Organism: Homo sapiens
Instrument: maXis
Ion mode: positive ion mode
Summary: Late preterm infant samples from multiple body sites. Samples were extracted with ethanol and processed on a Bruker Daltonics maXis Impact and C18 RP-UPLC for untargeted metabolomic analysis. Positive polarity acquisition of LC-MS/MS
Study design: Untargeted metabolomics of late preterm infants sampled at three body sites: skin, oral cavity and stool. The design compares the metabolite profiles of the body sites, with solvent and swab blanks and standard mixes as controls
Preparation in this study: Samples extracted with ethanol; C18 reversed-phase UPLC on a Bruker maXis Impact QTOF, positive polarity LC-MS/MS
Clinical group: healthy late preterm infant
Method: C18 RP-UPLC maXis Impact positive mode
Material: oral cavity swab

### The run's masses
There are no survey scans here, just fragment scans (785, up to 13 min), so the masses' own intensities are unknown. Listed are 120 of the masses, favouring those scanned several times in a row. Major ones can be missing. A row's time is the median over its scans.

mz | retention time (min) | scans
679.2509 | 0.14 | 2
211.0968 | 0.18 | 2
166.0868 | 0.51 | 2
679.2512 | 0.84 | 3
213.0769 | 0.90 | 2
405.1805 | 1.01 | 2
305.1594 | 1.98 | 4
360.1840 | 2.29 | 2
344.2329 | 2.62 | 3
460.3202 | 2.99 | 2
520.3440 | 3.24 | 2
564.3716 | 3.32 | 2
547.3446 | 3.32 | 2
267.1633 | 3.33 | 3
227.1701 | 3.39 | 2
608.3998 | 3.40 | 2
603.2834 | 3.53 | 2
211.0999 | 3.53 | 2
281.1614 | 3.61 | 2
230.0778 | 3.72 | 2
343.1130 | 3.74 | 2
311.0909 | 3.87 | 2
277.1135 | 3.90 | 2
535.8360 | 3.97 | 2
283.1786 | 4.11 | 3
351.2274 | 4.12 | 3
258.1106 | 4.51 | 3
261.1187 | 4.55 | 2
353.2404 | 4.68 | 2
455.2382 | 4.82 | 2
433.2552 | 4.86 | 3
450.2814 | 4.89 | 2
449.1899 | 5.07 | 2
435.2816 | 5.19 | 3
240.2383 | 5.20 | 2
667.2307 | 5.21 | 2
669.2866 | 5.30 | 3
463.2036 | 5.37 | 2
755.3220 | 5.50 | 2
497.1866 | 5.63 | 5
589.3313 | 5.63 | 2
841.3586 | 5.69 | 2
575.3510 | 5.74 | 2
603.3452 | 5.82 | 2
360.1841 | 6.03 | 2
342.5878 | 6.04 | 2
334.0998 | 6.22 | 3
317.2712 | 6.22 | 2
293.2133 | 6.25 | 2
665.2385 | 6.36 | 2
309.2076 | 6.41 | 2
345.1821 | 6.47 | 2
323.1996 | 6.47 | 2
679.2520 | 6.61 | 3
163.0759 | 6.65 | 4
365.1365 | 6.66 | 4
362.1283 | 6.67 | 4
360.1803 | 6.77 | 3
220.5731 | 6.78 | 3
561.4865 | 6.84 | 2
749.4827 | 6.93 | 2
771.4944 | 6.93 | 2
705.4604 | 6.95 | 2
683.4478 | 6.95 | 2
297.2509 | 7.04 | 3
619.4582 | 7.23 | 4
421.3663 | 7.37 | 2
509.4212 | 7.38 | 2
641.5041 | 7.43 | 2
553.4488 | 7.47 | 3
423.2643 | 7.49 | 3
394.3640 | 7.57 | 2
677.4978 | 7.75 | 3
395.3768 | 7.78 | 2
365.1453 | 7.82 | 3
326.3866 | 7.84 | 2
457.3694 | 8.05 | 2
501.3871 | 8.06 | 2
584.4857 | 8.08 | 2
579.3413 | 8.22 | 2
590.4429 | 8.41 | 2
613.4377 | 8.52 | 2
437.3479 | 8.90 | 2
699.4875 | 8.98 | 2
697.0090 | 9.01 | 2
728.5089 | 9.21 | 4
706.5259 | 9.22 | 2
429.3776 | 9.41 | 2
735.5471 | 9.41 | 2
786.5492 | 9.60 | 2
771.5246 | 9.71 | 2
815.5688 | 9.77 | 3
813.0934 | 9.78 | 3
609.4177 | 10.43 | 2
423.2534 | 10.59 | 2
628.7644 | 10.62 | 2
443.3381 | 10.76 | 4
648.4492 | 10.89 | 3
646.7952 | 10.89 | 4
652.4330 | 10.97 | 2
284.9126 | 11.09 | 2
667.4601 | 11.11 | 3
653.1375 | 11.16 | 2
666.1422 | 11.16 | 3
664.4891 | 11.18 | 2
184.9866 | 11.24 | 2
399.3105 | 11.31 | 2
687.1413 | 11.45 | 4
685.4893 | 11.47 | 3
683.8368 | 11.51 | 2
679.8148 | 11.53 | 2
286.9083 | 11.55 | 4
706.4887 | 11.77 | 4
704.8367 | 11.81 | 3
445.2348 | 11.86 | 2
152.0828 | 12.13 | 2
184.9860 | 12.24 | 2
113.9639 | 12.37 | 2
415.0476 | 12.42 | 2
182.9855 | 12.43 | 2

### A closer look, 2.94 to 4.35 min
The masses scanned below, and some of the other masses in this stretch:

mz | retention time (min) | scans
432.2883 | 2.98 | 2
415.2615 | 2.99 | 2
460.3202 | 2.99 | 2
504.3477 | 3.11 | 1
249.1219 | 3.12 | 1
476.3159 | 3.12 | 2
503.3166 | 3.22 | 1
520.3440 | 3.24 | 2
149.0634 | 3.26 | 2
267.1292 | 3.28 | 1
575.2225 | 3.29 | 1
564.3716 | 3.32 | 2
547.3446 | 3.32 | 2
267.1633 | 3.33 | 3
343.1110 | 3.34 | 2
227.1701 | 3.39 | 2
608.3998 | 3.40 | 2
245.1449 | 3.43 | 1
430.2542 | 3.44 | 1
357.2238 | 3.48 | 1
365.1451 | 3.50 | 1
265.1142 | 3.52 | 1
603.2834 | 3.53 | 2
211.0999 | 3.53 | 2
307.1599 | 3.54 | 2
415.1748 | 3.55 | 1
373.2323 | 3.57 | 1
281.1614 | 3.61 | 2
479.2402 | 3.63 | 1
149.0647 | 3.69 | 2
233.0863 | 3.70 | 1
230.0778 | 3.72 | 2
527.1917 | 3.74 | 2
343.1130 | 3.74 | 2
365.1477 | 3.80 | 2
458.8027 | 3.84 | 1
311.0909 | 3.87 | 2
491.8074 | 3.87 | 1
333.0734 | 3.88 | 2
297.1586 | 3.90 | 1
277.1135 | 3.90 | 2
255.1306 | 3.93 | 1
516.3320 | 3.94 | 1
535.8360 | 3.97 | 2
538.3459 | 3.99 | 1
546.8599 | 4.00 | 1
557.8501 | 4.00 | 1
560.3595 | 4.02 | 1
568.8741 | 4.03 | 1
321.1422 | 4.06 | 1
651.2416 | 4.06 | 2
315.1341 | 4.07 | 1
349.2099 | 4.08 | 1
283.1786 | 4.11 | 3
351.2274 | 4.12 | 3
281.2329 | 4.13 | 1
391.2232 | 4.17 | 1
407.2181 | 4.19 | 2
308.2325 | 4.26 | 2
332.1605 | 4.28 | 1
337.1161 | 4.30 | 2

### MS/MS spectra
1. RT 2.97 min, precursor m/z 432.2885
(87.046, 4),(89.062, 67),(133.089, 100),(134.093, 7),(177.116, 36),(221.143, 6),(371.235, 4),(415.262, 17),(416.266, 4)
Tentative composition C24H38N3O4+. This scan alone may not settle the call. Estimated probability 0.71.
Peaks: 415.262 C24H35N2O4+ loss of NH3

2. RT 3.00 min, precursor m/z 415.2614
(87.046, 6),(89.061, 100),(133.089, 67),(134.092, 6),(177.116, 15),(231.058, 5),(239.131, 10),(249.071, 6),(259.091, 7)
Fragments with one fitting formula: 89.061 C4H9O2+, 87.046 C4H7O2+. Often a marker: 89.061 (polyethylene glycol unit); isomers are possible. No confident formula. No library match.

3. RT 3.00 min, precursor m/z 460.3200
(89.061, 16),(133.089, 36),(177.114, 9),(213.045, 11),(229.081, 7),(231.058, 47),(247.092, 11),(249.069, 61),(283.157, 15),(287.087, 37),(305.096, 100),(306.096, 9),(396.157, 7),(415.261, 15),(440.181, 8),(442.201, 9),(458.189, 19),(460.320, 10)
Mass differences fit C2H7N to 415.261. Fragments with one fitting formula: 89.061 C4H9O2+. Often a marker: 89.061 (polyethylene glycol unit); isomers are possible. No confident formula. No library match.

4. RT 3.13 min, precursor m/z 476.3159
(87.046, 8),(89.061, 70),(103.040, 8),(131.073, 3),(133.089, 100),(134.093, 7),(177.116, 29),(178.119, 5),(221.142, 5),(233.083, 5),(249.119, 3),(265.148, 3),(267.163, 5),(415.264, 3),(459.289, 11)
Mass differences fit NH3 to 459.289. Fragments with one fitting formula: 89.061 C4H9O2+. Often a marker: 89.061 (polyethylene glycol unit); isomers are possible. No confident formula. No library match.

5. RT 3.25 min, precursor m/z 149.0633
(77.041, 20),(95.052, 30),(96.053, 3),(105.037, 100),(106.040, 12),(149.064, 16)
Formula candidates: C6H13O2S+ 0.34. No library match.

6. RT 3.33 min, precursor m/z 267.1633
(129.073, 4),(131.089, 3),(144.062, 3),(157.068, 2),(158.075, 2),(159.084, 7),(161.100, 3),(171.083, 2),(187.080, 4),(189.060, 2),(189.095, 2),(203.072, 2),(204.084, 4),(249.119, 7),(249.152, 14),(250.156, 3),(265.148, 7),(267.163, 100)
Mass differences fit H2O to 249.152. Formula candidates: C12H27O4S+ 0.10. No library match.

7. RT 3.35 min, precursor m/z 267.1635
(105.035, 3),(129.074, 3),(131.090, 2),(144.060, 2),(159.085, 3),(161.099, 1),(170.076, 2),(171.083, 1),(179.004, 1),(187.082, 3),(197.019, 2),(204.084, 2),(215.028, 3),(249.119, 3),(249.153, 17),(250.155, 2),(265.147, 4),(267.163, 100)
Mass differences fit H2O to 249.153. Formula candidates: C12H27O4S+ 0.18. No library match.

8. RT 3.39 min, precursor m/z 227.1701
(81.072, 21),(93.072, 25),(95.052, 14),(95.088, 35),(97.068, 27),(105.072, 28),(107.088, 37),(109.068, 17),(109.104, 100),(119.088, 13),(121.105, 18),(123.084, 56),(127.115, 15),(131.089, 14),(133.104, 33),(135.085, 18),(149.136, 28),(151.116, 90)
No confident formula. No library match.

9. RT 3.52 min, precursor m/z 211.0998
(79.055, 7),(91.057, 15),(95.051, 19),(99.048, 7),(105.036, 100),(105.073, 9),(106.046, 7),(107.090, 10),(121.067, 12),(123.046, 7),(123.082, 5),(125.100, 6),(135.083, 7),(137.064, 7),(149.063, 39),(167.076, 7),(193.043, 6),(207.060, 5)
Fragments with one fitting formula: 123.082 C8H11O+. Formula candidates: C8H19O4S+ 0.34. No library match.

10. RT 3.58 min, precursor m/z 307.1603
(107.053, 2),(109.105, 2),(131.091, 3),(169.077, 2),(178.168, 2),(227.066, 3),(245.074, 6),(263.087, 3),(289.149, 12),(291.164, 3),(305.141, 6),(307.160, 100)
Mass differences fit H2O to 289.149. Formula candidates: C15H23N4OS+ 0.13. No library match.

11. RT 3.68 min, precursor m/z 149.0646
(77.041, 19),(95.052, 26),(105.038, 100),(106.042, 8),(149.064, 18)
Formula candidates: C6H13O2S+ 0.16. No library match.

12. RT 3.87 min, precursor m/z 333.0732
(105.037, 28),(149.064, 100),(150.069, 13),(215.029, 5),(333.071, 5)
Formula candidates: C16H17N2O2S2+ 0.18. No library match.

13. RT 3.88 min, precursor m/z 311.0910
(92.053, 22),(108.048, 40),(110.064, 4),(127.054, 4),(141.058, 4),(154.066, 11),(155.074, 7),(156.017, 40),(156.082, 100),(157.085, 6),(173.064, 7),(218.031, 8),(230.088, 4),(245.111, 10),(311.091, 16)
No confident formula. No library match. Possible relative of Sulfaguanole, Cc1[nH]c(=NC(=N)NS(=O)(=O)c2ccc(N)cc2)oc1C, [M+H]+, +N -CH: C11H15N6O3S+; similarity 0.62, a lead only.

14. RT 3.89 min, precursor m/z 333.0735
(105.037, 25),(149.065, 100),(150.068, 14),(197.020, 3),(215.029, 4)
Formula candidates: C16H17N2O2S2+ 0.21. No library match.

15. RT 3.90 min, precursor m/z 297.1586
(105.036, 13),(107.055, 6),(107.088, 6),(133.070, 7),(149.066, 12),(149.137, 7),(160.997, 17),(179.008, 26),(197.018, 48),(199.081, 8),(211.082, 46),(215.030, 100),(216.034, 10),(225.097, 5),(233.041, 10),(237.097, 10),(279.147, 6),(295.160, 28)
Tentative composition C18H21N2O2+. This scan alone may not settle the call. Some main peaks are unassigned, so the spectrum may be mixed.

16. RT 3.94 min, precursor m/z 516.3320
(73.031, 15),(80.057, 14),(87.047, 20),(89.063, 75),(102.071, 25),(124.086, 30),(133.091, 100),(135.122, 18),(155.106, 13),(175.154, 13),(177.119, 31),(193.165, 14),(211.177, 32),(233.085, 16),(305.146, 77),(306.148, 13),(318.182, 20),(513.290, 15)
No confident formula. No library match.

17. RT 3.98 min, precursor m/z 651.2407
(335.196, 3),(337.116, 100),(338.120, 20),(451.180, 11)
Tentative composition C34H36N4NaO8+. Estimated probability 0.64.

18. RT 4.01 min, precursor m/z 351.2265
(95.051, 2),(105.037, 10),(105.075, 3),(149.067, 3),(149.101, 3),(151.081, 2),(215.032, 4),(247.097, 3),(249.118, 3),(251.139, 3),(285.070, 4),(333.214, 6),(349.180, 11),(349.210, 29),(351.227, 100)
Mass differences fit H2O to 333.214. Fragments with one fitting formula: 95.051 C6H7O+. No confident formula. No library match.

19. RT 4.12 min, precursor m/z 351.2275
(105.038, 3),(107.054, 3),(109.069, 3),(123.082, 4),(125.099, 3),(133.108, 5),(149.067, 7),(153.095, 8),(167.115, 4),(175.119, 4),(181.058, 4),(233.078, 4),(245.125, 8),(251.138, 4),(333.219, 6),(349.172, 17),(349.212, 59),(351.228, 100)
Tentative composition C19H31N2O4+. This ion alone may not settle the call.

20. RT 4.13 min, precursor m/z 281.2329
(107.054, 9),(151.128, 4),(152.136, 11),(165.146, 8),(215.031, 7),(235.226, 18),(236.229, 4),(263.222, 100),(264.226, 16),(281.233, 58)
Mass differences fit H2O to 263.222, CH2O2 to 235.226. Formula candidates: C15H29N4O+ 0.23. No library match.

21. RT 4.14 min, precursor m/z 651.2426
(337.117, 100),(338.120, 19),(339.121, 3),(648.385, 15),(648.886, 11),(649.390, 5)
Tentative composition C34H36N4NaO8+. Estimated probability 0.64.

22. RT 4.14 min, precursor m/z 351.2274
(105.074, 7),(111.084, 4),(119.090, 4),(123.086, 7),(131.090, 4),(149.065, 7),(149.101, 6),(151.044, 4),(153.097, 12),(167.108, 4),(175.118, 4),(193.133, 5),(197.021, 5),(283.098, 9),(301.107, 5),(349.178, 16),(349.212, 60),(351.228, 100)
Tentative composition C19H31N2O4+. This ion alone may not settle the call.

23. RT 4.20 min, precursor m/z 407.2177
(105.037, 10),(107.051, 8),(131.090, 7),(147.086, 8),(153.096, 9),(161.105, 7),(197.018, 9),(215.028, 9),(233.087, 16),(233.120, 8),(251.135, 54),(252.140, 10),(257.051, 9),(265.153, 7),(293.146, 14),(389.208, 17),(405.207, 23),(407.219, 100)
Mass differences fit H2O to 389.208. No confident formula. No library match.

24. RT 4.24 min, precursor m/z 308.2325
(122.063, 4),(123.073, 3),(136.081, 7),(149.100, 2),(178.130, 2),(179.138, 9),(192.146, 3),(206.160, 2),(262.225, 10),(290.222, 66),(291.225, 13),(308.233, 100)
Mass differences fit H2O to 290.222, CH2O2 to 262.225. Formula candidates: C17H30N3O2+ 0.50. If right, neutral C17H29N3O2, [M+H]+. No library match.

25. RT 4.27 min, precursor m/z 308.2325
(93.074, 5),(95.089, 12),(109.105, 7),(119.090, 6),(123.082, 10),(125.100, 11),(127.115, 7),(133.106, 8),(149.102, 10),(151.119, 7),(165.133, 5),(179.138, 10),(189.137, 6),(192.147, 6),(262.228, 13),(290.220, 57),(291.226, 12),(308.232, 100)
Mass differences fit H2O to 290.220, CH2O2 to 262.228. Formula candidates: C17H30N3O2+ 0.51. If right, neutral C17H29N3O2, [M+H]+. If C17H30N3O2+: fragment formulas: 290.220 C17H28N3O+, 262.228 C16H28N3+, 123.082 C8H11O+. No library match.

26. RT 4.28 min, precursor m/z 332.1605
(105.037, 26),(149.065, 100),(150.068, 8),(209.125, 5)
Tentative composition C16H27ClNO4+. This scan alone may not settle the call. Some main peaks are unassigned, so the spectrum may be mixed.

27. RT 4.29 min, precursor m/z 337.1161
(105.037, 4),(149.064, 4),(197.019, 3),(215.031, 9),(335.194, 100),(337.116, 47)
Tentative composition C16H23ClNaO4+. This ion alone may not settle the call. Some main peaks are unassigned, so the spectrum may be mixed.

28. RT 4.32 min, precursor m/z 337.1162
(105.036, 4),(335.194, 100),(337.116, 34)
Tentative composition C16H23ClNaO4+. This ion alone may not settle the call. Some main peaks are unassigned, so the spectrum may be mixed.

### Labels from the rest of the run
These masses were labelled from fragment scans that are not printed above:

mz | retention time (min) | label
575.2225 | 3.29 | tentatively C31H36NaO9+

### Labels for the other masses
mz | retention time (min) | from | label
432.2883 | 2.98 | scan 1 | tentatively C24H38N3O4+
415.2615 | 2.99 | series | likely an ethoxylated polymer, in a series 44.026 Da apart in neutral mass
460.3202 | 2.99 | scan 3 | unknown
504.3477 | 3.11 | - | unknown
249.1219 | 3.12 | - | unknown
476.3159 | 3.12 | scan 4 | unknown
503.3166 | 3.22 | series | likely an ethoxylated polymer, in a series 44.026 Da apart in neutral mass
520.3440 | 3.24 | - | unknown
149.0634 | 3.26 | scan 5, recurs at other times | unknown (perhaps background, or a peak's tail)
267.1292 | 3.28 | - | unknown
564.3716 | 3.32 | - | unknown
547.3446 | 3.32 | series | likely an ethoxylated polymer, in a series 44.026 Da apart in neutral mass
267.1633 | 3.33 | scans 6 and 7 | unknown
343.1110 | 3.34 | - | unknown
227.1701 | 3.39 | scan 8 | unknown
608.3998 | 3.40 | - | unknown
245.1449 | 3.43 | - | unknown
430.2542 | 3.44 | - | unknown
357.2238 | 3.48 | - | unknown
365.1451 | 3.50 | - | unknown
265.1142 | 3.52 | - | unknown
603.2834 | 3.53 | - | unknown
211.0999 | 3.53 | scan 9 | unknown
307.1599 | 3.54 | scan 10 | unknown
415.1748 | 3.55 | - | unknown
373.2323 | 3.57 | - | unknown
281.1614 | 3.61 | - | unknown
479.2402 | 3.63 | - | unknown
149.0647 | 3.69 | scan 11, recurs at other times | unknown (perhaps background, or a peak's tail)
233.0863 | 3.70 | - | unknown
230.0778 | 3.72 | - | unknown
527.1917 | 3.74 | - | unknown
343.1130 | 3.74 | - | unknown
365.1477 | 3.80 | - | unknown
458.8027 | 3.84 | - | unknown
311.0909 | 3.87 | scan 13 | unknown
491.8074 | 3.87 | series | likely an ethoxylated polymer, in a series 44.026 Da apart in neutral mass
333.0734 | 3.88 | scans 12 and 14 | unknown
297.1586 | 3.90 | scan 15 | tentatively C18H21N2O2+ (the spectrum may be mixed)
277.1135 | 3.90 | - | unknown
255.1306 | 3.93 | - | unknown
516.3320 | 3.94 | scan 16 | unknown
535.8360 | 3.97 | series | likely an ethoxylated polymer, in a series 44.026 Da apart in neutral mass
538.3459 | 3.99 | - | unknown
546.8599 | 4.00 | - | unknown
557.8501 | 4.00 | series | likely an ethoxylated polymer, in a series 44.026 Da apart in neutral mass
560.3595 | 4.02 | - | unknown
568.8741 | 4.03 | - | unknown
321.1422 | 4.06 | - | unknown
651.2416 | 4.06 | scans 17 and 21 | tentatively C34H36N4NaO8+
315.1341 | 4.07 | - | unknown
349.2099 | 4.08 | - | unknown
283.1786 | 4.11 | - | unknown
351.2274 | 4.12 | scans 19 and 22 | tentatively C19H31N2O4+
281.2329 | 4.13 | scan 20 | unknown
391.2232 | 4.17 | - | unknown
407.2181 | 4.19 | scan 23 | unknown
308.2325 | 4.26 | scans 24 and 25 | unknown
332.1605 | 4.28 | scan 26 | tentatively C16H27ClNO4+ (the spectrum may be mixed)
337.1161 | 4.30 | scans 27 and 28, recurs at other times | tentatively C16H23ClNaO4+ (the spectrum may be mixed) (perhaps background, or a peak's tail)